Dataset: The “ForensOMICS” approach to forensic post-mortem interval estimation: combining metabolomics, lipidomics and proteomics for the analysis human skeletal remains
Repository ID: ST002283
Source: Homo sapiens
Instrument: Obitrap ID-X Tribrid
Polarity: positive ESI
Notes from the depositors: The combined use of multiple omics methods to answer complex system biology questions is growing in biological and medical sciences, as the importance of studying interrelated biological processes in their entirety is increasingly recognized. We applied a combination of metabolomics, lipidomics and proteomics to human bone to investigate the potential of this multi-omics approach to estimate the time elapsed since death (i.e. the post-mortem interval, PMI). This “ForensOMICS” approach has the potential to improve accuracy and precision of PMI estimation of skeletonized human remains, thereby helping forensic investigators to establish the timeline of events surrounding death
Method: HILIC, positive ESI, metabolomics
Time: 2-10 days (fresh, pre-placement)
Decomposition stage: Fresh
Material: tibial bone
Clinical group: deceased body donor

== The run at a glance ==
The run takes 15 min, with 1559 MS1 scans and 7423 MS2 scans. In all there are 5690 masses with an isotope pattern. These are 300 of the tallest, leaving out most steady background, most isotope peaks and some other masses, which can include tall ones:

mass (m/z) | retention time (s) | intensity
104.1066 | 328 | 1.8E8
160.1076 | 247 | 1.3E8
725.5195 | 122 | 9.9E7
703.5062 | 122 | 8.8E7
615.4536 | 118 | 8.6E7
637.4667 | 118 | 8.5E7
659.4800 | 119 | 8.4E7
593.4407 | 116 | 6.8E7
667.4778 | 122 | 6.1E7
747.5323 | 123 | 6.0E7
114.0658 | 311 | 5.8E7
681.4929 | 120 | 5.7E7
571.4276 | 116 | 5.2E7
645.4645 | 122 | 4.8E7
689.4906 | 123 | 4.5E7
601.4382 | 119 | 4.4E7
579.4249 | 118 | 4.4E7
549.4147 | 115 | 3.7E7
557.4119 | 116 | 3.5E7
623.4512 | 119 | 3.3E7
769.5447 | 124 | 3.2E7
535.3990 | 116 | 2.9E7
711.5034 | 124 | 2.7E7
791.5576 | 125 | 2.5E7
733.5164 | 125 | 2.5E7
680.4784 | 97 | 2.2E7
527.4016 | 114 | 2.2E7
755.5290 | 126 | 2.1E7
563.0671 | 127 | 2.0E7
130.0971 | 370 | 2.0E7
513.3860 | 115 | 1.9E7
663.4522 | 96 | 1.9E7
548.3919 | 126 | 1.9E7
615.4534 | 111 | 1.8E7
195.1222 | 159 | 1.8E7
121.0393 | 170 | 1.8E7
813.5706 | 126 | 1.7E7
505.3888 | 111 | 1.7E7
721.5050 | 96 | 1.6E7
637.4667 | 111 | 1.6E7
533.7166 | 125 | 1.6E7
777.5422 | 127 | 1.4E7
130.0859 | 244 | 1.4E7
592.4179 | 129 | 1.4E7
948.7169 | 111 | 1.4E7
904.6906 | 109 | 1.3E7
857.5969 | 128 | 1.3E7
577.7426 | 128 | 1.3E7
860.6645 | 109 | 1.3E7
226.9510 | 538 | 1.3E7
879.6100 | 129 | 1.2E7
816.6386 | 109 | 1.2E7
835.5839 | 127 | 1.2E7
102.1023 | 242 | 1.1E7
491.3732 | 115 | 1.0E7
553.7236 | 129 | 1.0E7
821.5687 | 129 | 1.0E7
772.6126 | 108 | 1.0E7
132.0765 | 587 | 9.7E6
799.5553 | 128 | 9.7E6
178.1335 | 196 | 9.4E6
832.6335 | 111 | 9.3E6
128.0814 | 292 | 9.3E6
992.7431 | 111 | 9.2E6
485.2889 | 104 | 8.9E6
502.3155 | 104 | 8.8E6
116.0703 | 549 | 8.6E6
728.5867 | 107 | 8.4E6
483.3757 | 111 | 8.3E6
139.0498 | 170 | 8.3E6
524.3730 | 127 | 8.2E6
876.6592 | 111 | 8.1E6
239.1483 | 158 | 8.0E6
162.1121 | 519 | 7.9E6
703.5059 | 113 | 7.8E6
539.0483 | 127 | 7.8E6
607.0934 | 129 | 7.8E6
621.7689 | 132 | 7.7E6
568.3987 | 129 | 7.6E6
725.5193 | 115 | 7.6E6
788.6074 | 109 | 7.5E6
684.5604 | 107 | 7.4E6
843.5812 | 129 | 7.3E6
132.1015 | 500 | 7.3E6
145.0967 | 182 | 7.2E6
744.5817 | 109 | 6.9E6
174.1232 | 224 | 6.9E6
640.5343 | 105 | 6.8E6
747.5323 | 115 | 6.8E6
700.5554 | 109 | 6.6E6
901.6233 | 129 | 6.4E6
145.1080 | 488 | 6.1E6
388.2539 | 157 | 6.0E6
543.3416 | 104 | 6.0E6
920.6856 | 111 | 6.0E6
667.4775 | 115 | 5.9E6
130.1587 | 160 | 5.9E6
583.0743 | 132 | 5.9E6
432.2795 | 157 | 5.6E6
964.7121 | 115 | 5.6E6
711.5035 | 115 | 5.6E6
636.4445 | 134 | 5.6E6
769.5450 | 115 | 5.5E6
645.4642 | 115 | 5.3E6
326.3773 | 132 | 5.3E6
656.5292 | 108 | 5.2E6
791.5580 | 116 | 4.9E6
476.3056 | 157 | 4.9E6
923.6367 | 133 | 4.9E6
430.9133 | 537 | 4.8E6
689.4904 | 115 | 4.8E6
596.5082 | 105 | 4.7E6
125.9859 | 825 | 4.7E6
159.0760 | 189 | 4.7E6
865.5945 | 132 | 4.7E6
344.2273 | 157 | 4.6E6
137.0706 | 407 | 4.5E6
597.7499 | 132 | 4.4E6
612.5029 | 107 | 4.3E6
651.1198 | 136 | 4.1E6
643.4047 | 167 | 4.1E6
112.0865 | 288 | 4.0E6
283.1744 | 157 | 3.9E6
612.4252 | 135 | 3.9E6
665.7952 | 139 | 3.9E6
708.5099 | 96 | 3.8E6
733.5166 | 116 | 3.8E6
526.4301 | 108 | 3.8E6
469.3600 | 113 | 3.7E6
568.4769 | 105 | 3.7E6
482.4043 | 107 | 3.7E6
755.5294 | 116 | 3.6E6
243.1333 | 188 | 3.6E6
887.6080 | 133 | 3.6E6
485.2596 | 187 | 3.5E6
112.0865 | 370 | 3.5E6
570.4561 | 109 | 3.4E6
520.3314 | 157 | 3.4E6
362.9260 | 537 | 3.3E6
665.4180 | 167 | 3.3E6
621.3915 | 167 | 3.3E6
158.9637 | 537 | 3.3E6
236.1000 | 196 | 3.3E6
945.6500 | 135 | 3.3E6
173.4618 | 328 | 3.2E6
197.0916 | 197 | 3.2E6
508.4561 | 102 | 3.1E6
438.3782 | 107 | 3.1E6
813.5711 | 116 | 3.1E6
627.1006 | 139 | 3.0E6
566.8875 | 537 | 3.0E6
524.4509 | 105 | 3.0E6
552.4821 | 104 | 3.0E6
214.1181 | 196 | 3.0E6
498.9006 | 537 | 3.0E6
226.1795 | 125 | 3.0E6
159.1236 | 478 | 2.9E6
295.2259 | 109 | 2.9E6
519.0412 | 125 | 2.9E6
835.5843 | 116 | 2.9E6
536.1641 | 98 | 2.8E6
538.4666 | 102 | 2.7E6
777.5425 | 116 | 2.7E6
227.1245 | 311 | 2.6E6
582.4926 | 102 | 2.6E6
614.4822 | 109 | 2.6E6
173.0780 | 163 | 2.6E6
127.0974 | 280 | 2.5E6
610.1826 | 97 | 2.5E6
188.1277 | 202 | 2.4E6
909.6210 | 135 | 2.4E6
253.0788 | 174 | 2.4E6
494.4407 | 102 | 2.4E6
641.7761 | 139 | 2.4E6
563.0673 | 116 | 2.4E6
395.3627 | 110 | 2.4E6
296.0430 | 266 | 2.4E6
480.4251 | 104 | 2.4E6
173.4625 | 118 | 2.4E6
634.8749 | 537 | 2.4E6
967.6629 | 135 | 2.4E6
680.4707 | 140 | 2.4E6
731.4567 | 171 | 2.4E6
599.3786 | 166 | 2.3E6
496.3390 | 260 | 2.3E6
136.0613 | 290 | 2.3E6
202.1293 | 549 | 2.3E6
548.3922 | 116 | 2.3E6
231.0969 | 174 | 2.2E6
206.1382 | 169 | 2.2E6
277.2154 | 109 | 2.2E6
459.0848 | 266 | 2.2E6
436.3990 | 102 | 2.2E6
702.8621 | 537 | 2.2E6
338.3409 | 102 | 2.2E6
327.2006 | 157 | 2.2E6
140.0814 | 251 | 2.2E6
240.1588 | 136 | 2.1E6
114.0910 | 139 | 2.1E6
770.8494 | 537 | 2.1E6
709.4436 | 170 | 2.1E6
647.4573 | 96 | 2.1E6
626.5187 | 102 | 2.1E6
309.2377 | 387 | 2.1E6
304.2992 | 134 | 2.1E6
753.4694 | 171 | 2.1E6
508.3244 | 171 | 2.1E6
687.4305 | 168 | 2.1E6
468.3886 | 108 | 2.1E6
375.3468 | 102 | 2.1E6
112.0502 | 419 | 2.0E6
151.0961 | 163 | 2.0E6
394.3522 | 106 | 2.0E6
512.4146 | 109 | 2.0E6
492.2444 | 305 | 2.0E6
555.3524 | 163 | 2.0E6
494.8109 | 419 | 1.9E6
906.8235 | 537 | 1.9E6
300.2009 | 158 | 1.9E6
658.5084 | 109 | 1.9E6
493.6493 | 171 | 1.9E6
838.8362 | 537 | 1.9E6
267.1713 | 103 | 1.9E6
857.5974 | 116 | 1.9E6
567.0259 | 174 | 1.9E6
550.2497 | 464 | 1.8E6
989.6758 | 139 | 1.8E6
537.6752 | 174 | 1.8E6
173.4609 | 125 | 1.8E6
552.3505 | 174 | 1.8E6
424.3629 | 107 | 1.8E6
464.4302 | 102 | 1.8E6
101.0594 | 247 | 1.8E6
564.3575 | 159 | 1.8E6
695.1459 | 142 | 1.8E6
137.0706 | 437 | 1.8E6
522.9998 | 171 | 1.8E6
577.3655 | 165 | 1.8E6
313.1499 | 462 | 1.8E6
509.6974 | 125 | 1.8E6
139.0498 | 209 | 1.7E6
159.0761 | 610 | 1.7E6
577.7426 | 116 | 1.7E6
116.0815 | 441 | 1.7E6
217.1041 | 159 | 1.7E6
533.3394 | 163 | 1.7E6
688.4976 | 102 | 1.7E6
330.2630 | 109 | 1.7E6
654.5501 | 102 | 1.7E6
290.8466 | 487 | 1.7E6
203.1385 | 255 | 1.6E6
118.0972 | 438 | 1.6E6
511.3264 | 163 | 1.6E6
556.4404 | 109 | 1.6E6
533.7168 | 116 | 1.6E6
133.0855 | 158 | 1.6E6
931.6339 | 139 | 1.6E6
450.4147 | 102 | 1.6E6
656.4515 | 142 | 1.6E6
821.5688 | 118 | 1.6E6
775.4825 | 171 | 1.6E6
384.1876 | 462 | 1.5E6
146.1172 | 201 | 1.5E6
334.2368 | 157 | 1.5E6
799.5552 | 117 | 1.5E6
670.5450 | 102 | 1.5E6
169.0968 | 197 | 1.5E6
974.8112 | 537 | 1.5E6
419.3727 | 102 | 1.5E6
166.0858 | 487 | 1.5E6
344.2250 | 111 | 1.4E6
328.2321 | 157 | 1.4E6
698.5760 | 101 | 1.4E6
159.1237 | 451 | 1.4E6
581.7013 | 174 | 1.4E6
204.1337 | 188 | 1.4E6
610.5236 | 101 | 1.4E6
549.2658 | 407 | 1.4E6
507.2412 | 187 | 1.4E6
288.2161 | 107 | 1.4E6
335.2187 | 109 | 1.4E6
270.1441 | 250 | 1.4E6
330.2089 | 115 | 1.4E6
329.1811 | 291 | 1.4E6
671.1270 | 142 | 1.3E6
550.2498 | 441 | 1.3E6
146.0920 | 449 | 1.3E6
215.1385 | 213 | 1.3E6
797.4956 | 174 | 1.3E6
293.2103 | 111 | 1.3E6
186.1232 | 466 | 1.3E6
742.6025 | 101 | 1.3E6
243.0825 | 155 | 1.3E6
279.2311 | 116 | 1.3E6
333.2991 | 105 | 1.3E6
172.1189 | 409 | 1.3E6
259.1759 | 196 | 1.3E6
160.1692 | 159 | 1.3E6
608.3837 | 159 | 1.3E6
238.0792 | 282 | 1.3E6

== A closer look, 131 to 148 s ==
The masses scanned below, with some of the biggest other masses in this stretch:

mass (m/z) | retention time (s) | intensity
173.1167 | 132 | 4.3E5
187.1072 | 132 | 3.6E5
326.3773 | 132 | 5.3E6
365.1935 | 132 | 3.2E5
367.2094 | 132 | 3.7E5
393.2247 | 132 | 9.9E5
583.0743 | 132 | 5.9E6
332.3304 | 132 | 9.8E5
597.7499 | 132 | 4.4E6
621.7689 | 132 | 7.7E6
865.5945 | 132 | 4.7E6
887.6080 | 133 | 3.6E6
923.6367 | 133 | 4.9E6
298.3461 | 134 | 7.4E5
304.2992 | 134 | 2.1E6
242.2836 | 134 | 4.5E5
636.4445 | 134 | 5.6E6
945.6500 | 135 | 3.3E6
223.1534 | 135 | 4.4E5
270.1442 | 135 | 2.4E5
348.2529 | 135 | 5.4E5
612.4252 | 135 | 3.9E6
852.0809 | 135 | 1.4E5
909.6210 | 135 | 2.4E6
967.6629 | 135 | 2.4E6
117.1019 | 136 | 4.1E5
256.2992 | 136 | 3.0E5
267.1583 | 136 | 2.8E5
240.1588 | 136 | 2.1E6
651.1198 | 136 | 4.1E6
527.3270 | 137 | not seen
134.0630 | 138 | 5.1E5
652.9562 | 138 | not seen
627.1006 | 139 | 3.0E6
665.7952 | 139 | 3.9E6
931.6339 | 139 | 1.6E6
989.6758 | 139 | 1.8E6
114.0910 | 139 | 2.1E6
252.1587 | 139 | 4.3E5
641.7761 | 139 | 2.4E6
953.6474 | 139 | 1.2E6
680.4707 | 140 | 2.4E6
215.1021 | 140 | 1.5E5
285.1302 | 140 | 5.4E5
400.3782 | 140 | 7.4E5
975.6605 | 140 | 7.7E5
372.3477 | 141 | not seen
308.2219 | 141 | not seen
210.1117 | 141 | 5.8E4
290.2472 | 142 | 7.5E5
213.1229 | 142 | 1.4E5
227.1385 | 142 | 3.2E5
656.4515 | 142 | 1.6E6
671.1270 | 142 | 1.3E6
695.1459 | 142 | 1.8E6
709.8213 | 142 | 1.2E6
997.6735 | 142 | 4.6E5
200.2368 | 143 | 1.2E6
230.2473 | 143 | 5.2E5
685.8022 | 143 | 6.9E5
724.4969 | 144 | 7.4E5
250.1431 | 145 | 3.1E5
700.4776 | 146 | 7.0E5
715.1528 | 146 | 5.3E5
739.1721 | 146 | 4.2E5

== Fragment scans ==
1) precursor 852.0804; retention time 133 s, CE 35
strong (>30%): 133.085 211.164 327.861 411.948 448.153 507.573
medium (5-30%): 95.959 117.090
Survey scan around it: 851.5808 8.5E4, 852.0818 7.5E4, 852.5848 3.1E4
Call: No confident match or formula. The spectrum may be mixed.

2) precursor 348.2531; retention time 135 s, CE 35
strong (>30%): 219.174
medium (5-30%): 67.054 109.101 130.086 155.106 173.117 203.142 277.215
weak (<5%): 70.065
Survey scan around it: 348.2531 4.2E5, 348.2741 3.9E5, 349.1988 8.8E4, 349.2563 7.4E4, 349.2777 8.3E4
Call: Best ion formula, uncertain: C21H34NO3+. The spectrum may be mixed.
Annotated peaks: m/z 67.054 C5H7+ | m/z 70.065 C4H8N+ | m/z 109.101 C8H13+ | m/z 130.086 C6H12NO2+ | m/z 155.106 C9H15O2+ (loss of C12H19NO) | m/z 173.117 C9H17O3+ (loss of C12H17N) | m/z 203.142 C14H19O+ (loss of C7H15NO2) | m/z 219.174 C15H23O+ (loss of C6H11NO2) | m/z 277.215 C18H29O2+ (loss of C3H5NO)

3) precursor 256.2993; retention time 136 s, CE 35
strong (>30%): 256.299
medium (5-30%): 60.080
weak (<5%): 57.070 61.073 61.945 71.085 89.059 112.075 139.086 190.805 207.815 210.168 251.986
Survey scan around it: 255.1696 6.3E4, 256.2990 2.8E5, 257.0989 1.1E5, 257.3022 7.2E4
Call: Composition C17H38N+; not identified further. A better scan would help confirm this.
Annotated peaks: m/z 57.070 C4H9+ (loss of C13H29N) | m/z 60.080 C3H10N+ (loss of C14H28) | m/z 71.085 C5H11+ (loss of C12H27N) | m/z 256.299 C17H38N+ precursor

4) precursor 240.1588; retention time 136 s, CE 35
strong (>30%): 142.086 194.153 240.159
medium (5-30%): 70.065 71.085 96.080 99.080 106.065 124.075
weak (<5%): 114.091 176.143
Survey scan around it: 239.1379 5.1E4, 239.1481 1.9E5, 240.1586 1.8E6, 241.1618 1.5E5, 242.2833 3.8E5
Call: Ion C13H22NO3+, likely [M+H]+ of C13H21NO3; structure open.
Annotated peaks: m/z 70.065 C4H8N+ (loss of C9H14O3) | m/z 71.085 C5H11+ (loss of C8H11NO3) | m/z 96.080 C6H10N+ (loss of C7H12O3) | m/z 99.080 C6H11O+ (loss of C7H11NO2) | m/z 106.065 C7H8N+ (loss of C6H14O3) | m/z 114.091 C6H12NO+ (loss of C7H10O2) | m/z 124.075 C7H10NO+ (loss of C6H12O2) | m/z 142.086 C7H12NO2+ (loss of C6H10O) | m/z 176.143 C12H18N+ (loss of CH2O2 + H2O) | m/z 194.153 C12H20NO+ (loss of CH2O2) | m/z 240.159 C13H22NO3+ precursor

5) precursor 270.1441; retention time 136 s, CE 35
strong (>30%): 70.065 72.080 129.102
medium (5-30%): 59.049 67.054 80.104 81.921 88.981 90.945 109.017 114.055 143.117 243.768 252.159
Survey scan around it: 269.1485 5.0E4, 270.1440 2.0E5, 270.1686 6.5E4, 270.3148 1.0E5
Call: Ion C12H20N3O4+, likely [M+H]+ of C12H19N3O4; structure open.
Annotated peaks: m/z 59.049 C3H7O+ | m/z 67.054 C5H7+ | m/z 70.065 C4H8N+ | m/z 72.080 C4H10N+ (loss of C8H10N2O4) | m/z 114.055 C5H8NO2+ (loss of C7H12N2O2) | m/z 129.102 C6H13N2O+ (loss of C6H7NO3) | m/z 143.117 C7H15N2O+ (loss of C5H5NO3)

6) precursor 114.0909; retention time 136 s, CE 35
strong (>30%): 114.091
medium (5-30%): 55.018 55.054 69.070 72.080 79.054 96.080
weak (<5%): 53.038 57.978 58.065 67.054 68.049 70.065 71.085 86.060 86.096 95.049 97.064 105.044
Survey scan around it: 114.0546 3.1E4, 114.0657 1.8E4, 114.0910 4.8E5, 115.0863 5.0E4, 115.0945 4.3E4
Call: Composition C6H12NO+; not identified further.
Annotated peaks: m/z 53.038 C4H5+ (loss of C2H7NO) | m/z 55.018 C3H3O+ (loss of C3H9N) | m/z 55.054 C4H7+ (loss of C2H5NO) | m/z 58.065 C3H8N+ (loss of C3H4O) | m/z 67.054 C5H7+ (loss of CH5NO) | m/z 68.049 C4H6N+ (loss of C2H6O) | m/z 69.070 C5H9+ (loss of CH3NO) | m/z 70.065 C4H8N+ (loss of C2H4O) | m/z 71.085 C5H11+ (loss of HNCO) | m/z 72.080 C4H10N+ (loss of C2H2O) | m/z 79.054 C6H7+ (loss of H2O + NH3) | m/z 86.060 C4H8NO+ (loss of C2H4) | m/z 86.096 C5H12N+ (loss of CO) | m/z 96.080 C6H10N+ (loss of H2O) | m/z 97.064 C6H9O+ (loss of NH3) | m/z 114.091 C6H12NO+ precursor

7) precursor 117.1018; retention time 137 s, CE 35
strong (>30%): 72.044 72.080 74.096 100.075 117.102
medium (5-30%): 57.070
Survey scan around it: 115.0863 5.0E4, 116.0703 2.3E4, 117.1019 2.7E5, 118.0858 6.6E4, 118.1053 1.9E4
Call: [M+H]+ of C5H12N2O, probably 1,1-diethylurea, CCN(CC)C(N)=O.
Ranked candidates for C5H12N2O [M+H]+: 1,1-diethylurea, CCN(CC)C(N)=O (0.73) | none of these (0.27)
Annotated peaks: m/z 57.070 C4H9+ (loss of CH4N2O) | m/z 72.044 C3H6NO+ (loss of C2H7N) | m/z 72.080 C4H10N+ (loss of CH3NO) | m/z 74.096 C4H12N+ (loss of HNCO) | m/z 100.075 C5H10NO+ (loss of NH3) | m/z 117.102 C5H13N2O+ precursor

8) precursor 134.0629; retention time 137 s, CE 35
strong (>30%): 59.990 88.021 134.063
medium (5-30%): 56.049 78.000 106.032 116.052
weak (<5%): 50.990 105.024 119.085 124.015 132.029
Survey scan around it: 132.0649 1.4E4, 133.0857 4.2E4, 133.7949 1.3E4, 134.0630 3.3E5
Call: Ion C5H12NOS+, likely [M+H]+ of C5H11NOS; structure open.
Annotated peaks: m/z 50.990 H3OS+ (loss of C5H9N) | m/z 56.049 C3H6N+ (loss of C2H6OS) | m/z 59.990 CH2NS+ (loss of C4H10O) | m/z 78.000 CH4NOS+ (loss of C4H8) | m/z 88.021 C3H6NS+ (loss of C2H6O) | m/z 106.032 C3H8NOS+ (loss of C2H4) | m/z 116.052 C5H10NS+ (loss of H2O) | m/z 134.063 C5H12NOS+ precursor

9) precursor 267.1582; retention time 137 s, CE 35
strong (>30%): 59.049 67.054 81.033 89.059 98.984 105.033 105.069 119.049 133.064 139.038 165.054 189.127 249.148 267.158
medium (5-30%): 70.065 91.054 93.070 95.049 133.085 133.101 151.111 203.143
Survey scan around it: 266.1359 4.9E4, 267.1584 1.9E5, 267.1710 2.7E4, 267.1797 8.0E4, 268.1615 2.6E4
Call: Precursor loses H2O to 249.148, CH2O2 + H2O to 203.143.

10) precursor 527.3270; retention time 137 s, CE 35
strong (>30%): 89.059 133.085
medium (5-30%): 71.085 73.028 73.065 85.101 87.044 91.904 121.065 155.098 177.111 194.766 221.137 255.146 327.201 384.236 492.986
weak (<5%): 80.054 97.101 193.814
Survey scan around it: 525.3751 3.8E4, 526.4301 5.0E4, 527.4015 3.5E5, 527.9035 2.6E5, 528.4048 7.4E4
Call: No confident match or formula.

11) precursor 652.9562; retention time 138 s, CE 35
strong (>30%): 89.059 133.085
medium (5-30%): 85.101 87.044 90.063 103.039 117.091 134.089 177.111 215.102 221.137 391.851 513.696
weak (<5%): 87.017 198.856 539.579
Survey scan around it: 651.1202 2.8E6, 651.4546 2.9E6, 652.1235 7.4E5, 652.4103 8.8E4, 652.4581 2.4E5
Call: No confident match or formula.

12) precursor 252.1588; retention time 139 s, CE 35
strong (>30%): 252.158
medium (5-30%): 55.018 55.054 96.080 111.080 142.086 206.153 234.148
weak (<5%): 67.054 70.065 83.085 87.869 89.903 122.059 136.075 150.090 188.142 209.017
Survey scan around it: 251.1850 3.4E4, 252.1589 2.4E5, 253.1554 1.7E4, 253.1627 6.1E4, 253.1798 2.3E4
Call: Composition C14H22NO3+; not identified further.
Annotated peaks: m/z 55.018 C3H3O+ (loss of C11H19NO2) | m/z 55.054 C4H7+ (loss of C10H15NO3) | m/z 67.054 C5H7+ (loss of C9H15NO3) | m/z 70.065 C4H8N+ (loss of C10H14O3) | m/z 83.085 C6H11+ (loss of C8H11NO3) | m/z 96.080 C6H10N+ (loss of C8H12O3) | m/z 111.080 C7H11O+ (loss of C7H11NO2) | m/z 122.059 C7H8NO+ (loss of C7H14O2) | m/z 136.075 C8H10NO+ (loss of C6H12O2) | m/z 142.086 C7H12NO2+ (loss of C7H10O) | m/z 150.090 C9H12NO+ (loss of C5H10O2) | m/z 188.142 C13H18N+ (loss of CH2O2 + H2O) | m/z 206.153 C13H20NO+ (loss of CH2O2) | m/z 234.148 C14H20NO2+ (loss of H2O) | m/z 252.158 C14H22NO3+ precursor

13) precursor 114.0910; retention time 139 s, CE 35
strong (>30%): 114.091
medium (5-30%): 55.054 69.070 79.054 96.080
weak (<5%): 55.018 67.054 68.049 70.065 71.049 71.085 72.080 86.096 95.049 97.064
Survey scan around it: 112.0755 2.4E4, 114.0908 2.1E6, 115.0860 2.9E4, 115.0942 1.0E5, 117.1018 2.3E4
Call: Composition C6H12NO+; not identified further.
Annotated peaks: m/z 55.018 C3H3O+ (loss of C3H9N) | m/z 55.054 C4H7+ (loss of C2H5NO) | m/z 67.054 C5H7+ (loss of CH5NO) | m/z 68.049 C4H6N+ (loss of C2H6O) | m/z 69.070 C5H9+ (loss of CH3NO) | m/z 70.065 C4H8N+ (loss of C2H4O) | m/z 71.049 C4H7O+ (loss of C2H5N) | m/z 71.085 C5H11+ (loss of HNCO) | m/z 72.080 C4H10N+ (loss of C2H2O) | m/z 79.054 C6H7+ (loss of H2O + NH3) | m/z 86.096 C5H12N+ (loss of CO) | m/z 96.080 C6H10N+ (loss of H2O) | m/z 97.064 C6H9O+ (loss of NH3) | m/z 114.091 C6H12NO+ precursor

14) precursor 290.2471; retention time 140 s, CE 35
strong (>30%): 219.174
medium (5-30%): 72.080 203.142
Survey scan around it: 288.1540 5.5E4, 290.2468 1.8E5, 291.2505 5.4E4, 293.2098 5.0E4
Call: Composition C19H32NO+; not identified further.
Annotated peaks: m/z 72.080 C4H10N+ | m/z 203.142 C14H19O+ (loss of C5H13N) | m/z 219.174 C15H23O+ (loss of C4H9N)

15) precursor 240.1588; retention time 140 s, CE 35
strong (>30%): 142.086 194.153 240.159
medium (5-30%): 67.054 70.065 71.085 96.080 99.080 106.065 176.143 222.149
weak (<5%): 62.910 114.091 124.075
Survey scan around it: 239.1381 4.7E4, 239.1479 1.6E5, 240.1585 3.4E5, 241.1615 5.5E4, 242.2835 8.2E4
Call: Ion C13H22NO3+, likely [M+H]+ of C13H21NO3; structure open.
Annotated peaks: m/z 67.054 C5H7+ (loss of C8H15NO3) | m/z 70.065 C4H8N+ (loss of C9H14O3) | m/z 71.085 C5H11+ (loss of C8H11NO3) | m/z 96.080 C6H10N+ (loss of C7H12O3) | m/z 99.080 C6H11O+ (loss of C7H11NO2) | m/z 106.065 C7H8N+ (loss of C6H14O3) | m/z 114.091 C6H12NO+ (loss of C7H10O2) | m/z 124.075 C7H10NO+ (loss of C6H12O2) | m/z 142.086 C7H12NO2+ (loss of C6H10O) | m/z 176.143 C12H18N+ (loss of CH2O2 + H2O) | m/z 194.153 C12H20NO+ (loss of CH2O2) | m/z 240.159 C13H22NO3+ precursor

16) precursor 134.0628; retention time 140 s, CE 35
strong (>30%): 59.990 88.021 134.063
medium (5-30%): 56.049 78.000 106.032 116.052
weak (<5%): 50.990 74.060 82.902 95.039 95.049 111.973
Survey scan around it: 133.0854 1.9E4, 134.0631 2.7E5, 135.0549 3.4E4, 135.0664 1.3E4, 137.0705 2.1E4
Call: Ion C5H12NOS+, likely [M+H]+ of C5H11NOS; structure open.
Annotated peaks: m/z 50.990 H3OS+ (loss of C5H9N) | m/z 56.049 C3H6N+ (loss of C2H6OS) | m/z 59.990 CH2NS+ (loss of C4H10O) | m/z 74.060 C3H8NO+ (loss of C2H4S) | m/z 78.000 CH4NOS+ (loss of C4H8) | m/z 88.021 C3H6NS+ (loss of C2H6O) | m/z 106.032 C3H8NOS+ (loss of C2H4) | m/z 116.052 C5H10NS+ (loss of H2O) | m/z 134.063 C5H12NOS+ precursor

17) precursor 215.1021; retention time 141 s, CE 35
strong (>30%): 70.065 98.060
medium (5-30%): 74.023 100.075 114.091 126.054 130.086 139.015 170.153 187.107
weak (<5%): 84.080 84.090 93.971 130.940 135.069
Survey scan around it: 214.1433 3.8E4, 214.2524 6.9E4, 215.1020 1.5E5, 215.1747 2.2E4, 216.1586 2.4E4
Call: Ion C9H15N2O4+, likely [M+H]+ of C9H14N2O4; structure open. Class: Carboxylic acids and derivatives.
Ranked candidates for C9H14N2O4 [M+H]+: CC(NC(=O)C1CCCN1C=O)C(=O)O (in silico) (0.19) | none of these (0.81)
Annotated peaks: m/z 70.065 C4H8N+ (loss of C5H7NO4) | m/z 74.023 C2H4NO2+ (loss of C7H11NO2) | m/z 84.080 C5H10N+ (loss of C4H5NO4) | m/z 98.060 C5H8NO+ (loss of C4H7NO3) | m/z 100.075 C5H10NO+ (loss of C4H5NO3) | m/z 114.091 C6H12NO+ (loss of C3H3NO3) | m/z 126.054 C6H8NO2+ (loss of C3H7NO2) | m/z 130.086 C6H12NO2+ (loss of C3H3NO2) | m/z 187.107 C8H15N2O3+ (loss of CO)

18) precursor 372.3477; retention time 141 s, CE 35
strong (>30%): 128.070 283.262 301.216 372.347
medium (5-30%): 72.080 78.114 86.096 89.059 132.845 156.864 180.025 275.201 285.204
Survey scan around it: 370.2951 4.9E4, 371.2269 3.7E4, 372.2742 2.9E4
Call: Best ion formula, uncertain: C22H46NO3+. A better scan would help confirm this.
Annotated peaks: m/z 72.080 C4H10N+ | m/z 86.096 C5H12N+ | m/z 128.070 C6H10NO2+ | m/z 283.262 C18H35O2+ (loss of C4H11NO) | m/z 372.347 C22H46NO3+ precursor

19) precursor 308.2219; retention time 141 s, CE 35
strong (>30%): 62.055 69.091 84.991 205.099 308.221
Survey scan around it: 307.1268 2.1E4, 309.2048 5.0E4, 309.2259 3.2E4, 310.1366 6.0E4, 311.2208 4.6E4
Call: Composition C18H30NO3+; not identified further. A better scan would help confirm this.

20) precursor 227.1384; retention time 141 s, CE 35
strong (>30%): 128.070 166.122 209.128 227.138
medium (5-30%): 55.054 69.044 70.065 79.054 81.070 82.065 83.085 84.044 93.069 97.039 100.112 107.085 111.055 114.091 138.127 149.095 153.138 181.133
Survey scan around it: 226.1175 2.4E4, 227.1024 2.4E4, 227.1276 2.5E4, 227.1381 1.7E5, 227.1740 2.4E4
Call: Ion C11H19N2O3+, likely [M+H]+ of C11H18N2O3; structure open.
Annotated peaks: m/z 55.054 C4H7+ (loss of C7H12N2O3) | m/z 69.044 C3H5N2+ (loss of C8H14O3) | m/z 70.065 C4H8N+ (loss of C7H11NO3) | m/z 79.054 C6H7+ (loss of C5H12N2O3) | m/z 81.070 C6H9+ (loss of C5H10N2O3) | m/z 82.065 C5H8N+ (loss of C6H11NO3) | m/z 83.085 C6H11+ (loss of C5H8N2O3) | m/z 84.044 C4H6NO+ (loss of C7H13NO2) | m/z 93.069 C7H9+ (loss of C4H10N2O3) | m/z 97.039 C4H5N2O+ (loss of C7H14O2) | m/z 100.112 C6H14N+ (loss of C5H5NO3) | m/z 107.085 C8H11+ (loss of C3H8N2O3) | m/z 111.055 C5H7N2O+ (loss of C6H12O2) | m/z 114.091 C6H12NO+ (loss of C5H7NO2) | m/z 128.070 C6H10NO2+ (loss of C5H9NO) | m/z 138.127 C9H16N+ (loss of C2H3NO3) | m/z 149.095 C10H13O+ (loss of CH6N2O2) | m/z 153.138 C9H17N2+ (loss of C2H2O3) | m/z 166.122 C10H16NO+ (loss of CH3NO2) | m/z 181.133 C10H17N2O+ (loss of CH2O2) | m/z 209.128 C11H17N2O2+ (loss of H2O) | m/z 227.138 C11H19N2O3+ precursor

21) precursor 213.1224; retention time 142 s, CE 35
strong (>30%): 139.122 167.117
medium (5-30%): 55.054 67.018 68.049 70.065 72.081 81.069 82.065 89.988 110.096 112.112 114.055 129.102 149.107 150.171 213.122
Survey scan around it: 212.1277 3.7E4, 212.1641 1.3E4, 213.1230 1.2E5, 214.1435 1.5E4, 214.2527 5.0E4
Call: Ion C10H17N2O3+, likely [M+H]+ of C10H16N2O3; structure open.
Ranked candidates for C10H16N2O3 [M+H]+: staphyloamide B, CC(C)C1NC(=O)C2(O)CCCN2C1=O (0.08) | CC(C)C(NC(=O)C1=NCCC1)C(=O)O (in silico) (0.04) | none of these (0.88)
Annotated peaks: m/z 55.054 C4H7+ (loss of C6H10N2O3) | m/z 67.018 C4H3O+ (loss of C6H14N2O2) | m/z 68.049 C4H6N+ (loss of C6H11NO3) | m/z 70.065 C4H8N+ (loss of C6H9NO3) | m/z 72.081 C4H10N+ (loss of C6H7NO3) | m/z 81.069 C6H9+ (loss of C4H8N2O3) | m/z 82.065 C5H8N+ (loss of C5H9NO3) | m/z 110.096 C7H12N+ (loss of C3H5NO3) | m/z 112.112 C7H14N+ (loss of C3H3NO3) | m/z 114.055 C5H8NO2+ (loss of C5H9NO) | m/z 129.102 C6H13N2O+ (loss of C4H4O2) | m/z 139.122 C8H15N2+ (loss of C2H2O3) | m/z 149.107 C9H13N2+ (loss of CH2O2 + H2O) | m/z 167.117 C9H15N2O+ (loss of CH2O2) | m/z 213.122 C10H17N2O3+ precursor

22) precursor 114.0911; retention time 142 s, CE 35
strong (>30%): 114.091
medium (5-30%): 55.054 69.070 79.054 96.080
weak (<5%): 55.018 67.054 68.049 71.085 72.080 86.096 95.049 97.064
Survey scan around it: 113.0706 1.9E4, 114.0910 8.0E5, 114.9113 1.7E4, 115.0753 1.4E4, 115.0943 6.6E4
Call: Composition C6H12NO+; not identified further.
Annotated peaks: m/z 55.018 C3H3O+ (loss of C3H9N) | m/z 55.054 C4H7+ (loss of C2H5NO) | m/z 67.054 C5H7+ (loss of CH5NO) | m/z 68.049 C4H6N+ (loss of C2H6O) | m/z 69.070 C5H9+ (loss of CH3NO) | m/z 71.085 C5H11+ (loss of HNCO) | m/z 72.080 C4H10N+ (loss of C2H2O) | m/z 79.054 C6H7+ (loss of H2O + NH3) | m/z 86.096 C5H12N+ (loss of CO) | m/z 96.080 C6H10N+ (loss of H2O) | m/z 97.064 C6H9O+ (loss of NH3) | m/z 114.091 C6H12NO+ precursor

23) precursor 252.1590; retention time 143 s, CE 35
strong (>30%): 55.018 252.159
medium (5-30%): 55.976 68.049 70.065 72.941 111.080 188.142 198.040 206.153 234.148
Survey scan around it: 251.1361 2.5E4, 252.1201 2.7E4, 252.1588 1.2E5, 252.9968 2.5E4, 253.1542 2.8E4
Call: Composition C14H22NO3+; not identified further.
Annotated peaks: m/z 55.018 C3H3O+ (loss of C11H19NO2) | m/z 68.049 C4H6N+ (loss of C10H16O3) | m/z 70.065 C4H8N+ (loss of C10H14O3) | m/z 111.080 C7H11O+ (loss of C7H11NO2) | m/z 188.142 C13H18N+ (loss of CH2O2 + H2O) | m/z 206.153 C13H20NO+ (loss of CH2O2) | m/z 234.148 C14H20NO2+ (loss of H2O) | m/z 252.159 C14H22NO3+ precursor

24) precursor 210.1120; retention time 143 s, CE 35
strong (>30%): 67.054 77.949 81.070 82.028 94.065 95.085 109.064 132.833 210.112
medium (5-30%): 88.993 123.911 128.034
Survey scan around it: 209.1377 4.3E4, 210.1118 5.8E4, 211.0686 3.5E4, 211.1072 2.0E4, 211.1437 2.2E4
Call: Composition C11H16NO3+; not identified further.
Annotated peaks: m/z 67.054 C5H7+ (loss of C6H9NO3) | m/z 81.070 C6H9+ (loss of C5H7NO3) | m/z 82.028 C4H4NO+ (loss of C7H12O2) | m/z 94.065 C6H8N+ (loss of C5H8O3) | m/z 95.085 C7H11+ (loss of C4H5NO3) | m/z 109.064 C7H9O+ (loss of C4H7NO2) | m/z 128.034 C5H6NO3+ (loss of C6H10) | m/z 210.112 C11H16NO3+ precursor

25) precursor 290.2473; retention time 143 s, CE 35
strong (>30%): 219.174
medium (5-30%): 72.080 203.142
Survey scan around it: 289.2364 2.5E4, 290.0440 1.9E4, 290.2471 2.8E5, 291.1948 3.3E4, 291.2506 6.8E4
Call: Composition C19H32NO+; not identified further.
Annotated peaks: m/z 72.080 C4H10N+ | m/z 203.142 C14H19O+ (loss of C5H13N) | m/z 219.174 C15H23O+ (loss of C4H9N)

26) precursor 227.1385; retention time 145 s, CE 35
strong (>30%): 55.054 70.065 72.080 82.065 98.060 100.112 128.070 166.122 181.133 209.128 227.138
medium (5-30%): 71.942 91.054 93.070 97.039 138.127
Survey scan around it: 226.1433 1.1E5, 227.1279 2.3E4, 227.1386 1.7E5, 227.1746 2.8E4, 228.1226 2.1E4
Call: Ion C11H19N2O3+, likely [M+H]+ of C11H18N2O3; structure open.
Annotated peaks: m/z 55.054 C4H7+ (loss of C7H12N2O3) | m/z 70.065 C4H8N+ (loss of C7H11NO3) | m/z 72.080 C4H10N+ (loss of C7H9NO3) | m/z 82.065 C5H8N+ (loss of C6H11NO3) | m/z 91.054 C7H7+ (loss of C4H12N2O3) | m/z 93.070 C7H9+ (loss of C4H10N2O3) | m/z 97.039 C4H5N2O+ (loss of C7H14O2) | m/z 98.060 C5H8NO+ (loss of C6H11NO2) | m/z 100.112 C6H14N+ (loss of C5H5NO3) | m/z 128.070 C6H10NO2+ (loss of C5H9NO) | m/z 138.127 C9H16N+ (loss of C2H3NO3) | m/z 166.122 C10H16NO+ (loss of CH3NO2) | m/z 181.133 C10H17N2O+ (loss of CH2O2) | m/z 209.128 C11H17N2O2+ (loss of H2O) | m/z 227.138 C11H19N2O3+ precursor

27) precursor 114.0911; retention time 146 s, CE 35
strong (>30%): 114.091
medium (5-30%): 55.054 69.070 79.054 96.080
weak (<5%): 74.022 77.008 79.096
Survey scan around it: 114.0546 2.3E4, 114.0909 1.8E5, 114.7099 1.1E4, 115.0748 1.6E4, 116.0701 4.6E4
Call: Composition C6H12NO+; not identified further.
Annotated peaks: m/z 55.054 C4H7+ (loss of C2H5NO) | m/z 69.070 C5H9+ (loss of CH3NO) | m/z 79.054 C6H7+ (loss of H2O + NH3) | m/z 96.080 C6H10N+ (loss of H2O) | m/z 114.091 C6H12NO+ precursor

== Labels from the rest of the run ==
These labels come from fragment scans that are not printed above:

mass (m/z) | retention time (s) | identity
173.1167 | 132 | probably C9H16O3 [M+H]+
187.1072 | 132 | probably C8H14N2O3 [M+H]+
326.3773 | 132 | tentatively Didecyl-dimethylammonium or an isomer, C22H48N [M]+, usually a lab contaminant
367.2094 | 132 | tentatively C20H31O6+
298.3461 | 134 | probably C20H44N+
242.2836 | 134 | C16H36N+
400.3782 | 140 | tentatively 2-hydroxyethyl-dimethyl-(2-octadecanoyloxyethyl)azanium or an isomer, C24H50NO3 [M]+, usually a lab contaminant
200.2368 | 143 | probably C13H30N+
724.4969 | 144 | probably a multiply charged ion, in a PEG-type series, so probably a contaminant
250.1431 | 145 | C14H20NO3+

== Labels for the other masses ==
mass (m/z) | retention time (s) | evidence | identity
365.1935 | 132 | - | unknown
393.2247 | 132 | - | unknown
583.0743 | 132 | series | likely an ethoxylated polymer, in a series with steps of C2H4O
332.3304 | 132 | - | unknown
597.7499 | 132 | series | likely an ethoxylated polymer, in a series with steps of C2H4O
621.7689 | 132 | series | likely an ethoxylated polymer, in a series with steps of C2H4O
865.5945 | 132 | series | likely an ethoxylated polymer, in a series with steps of C2H4O
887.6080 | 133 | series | likely an ethoxylated polymer, in a series with steps of C2H4O
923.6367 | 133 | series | likely an ethoxylated polymer, in a series with steps of C2H4O
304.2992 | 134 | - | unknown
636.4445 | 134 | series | likely an ethoxylated polymer, in a series with steps of C2H4O
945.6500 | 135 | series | likely an ethoxylated polymer, in a series with steps of C2H4O
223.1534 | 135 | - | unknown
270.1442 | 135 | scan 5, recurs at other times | probably C12H19N3O4 [M+H]+ (perhaps background, or a peak's tail)
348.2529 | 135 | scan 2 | tentatively C21H34NO3+ (the spectrum may be mixed)
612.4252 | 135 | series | likely an ethoxylated polymer, in a series with steps of C2H4O
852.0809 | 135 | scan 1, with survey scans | probably an isotope peak of 851.5796
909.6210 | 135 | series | likely an ethoxylated polymer, in a series with steps of C2H4O
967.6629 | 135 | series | likely an ethoxylated polymer, in a series with steps of C2H4O
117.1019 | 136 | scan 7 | likely 1,1-diethylurea, C5H12N2O [M+H]+, usually a lab contaminant
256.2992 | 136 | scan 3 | probably C17H38N+
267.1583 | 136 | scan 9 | unknown
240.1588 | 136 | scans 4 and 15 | probably C13H21NO3 [M+H]+
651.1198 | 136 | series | likely an ethoxylated polymer, in a series with steps of C2H4O
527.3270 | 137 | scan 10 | unknown
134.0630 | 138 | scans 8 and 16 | probably C5H11NOS [M+H]+
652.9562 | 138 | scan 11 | unknown
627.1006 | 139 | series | likely an ethoxylated polymer, in a series with steps of C2H4O
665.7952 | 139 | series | likely an ethoxylated polymer, in a series with steps of C2H4O
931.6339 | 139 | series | likely an ethoxylated polymer, in a series with steps of C2H4O
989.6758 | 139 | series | likely an ethoxylated polymer, in a series with steps of C2H4O
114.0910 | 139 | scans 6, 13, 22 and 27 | C6H12NO+
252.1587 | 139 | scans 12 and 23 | C14H22NO3+
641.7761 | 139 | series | likely an ethoxylated polymer, in a series with steps of C2H4O
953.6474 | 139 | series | likely an ethoxylated polymer, in a series with steps of C2H4O
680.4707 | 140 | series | likely an ethoxylated polymer, in a series with steps of C2H4O
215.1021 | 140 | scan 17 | probably C9H14N2O4 [M+H]+
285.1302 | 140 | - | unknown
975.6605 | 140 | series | likely an ethoxylated polymer, in a series with steps of C2H4O
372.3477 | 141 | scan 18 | tentatively C22H46NO3+ (not in the survey scan, so doubtful)
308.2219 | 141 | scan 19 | probably C18H30NO3+ (not in the survey scan, so doubtful)
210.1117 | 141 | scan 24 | C11H16NO3+
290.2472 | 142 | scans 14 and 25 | C19H32NO+
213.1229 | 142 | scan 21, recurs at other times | probably C10H16N2O3 [M+H]+ (perhaps background, or a peak's tail)
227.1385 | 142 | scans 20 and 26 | probably C11H18N2O3 [M+H]+
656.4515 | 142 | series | likely an ethoxylated polymer, in a series with steps of C2H4O
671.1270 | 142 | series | likely an ethoxylated polymer, in a series with steps of C2H4O
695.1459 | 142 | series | likely an ethoxylated polymer, in a series with steps of C2H4O
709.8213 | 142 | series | likely an ethoxylated polymer, in a series with steps of C2H4O
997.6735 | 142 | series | likely an ethoxylated polymer, in a series with steps of C2H4O
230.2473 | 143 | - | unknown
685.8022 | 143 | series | likely an ethoxylated polymer, in a series with steps of C2H4O
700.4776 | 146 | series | likely an ethoxylated polymer, in a series with steps of C2H4O
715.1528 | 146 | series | likely an ethoxylated polymer, in a series with steps of C2H4O
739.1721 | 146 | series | likely an ethoxylated polymer, in a series with steps of C2H4O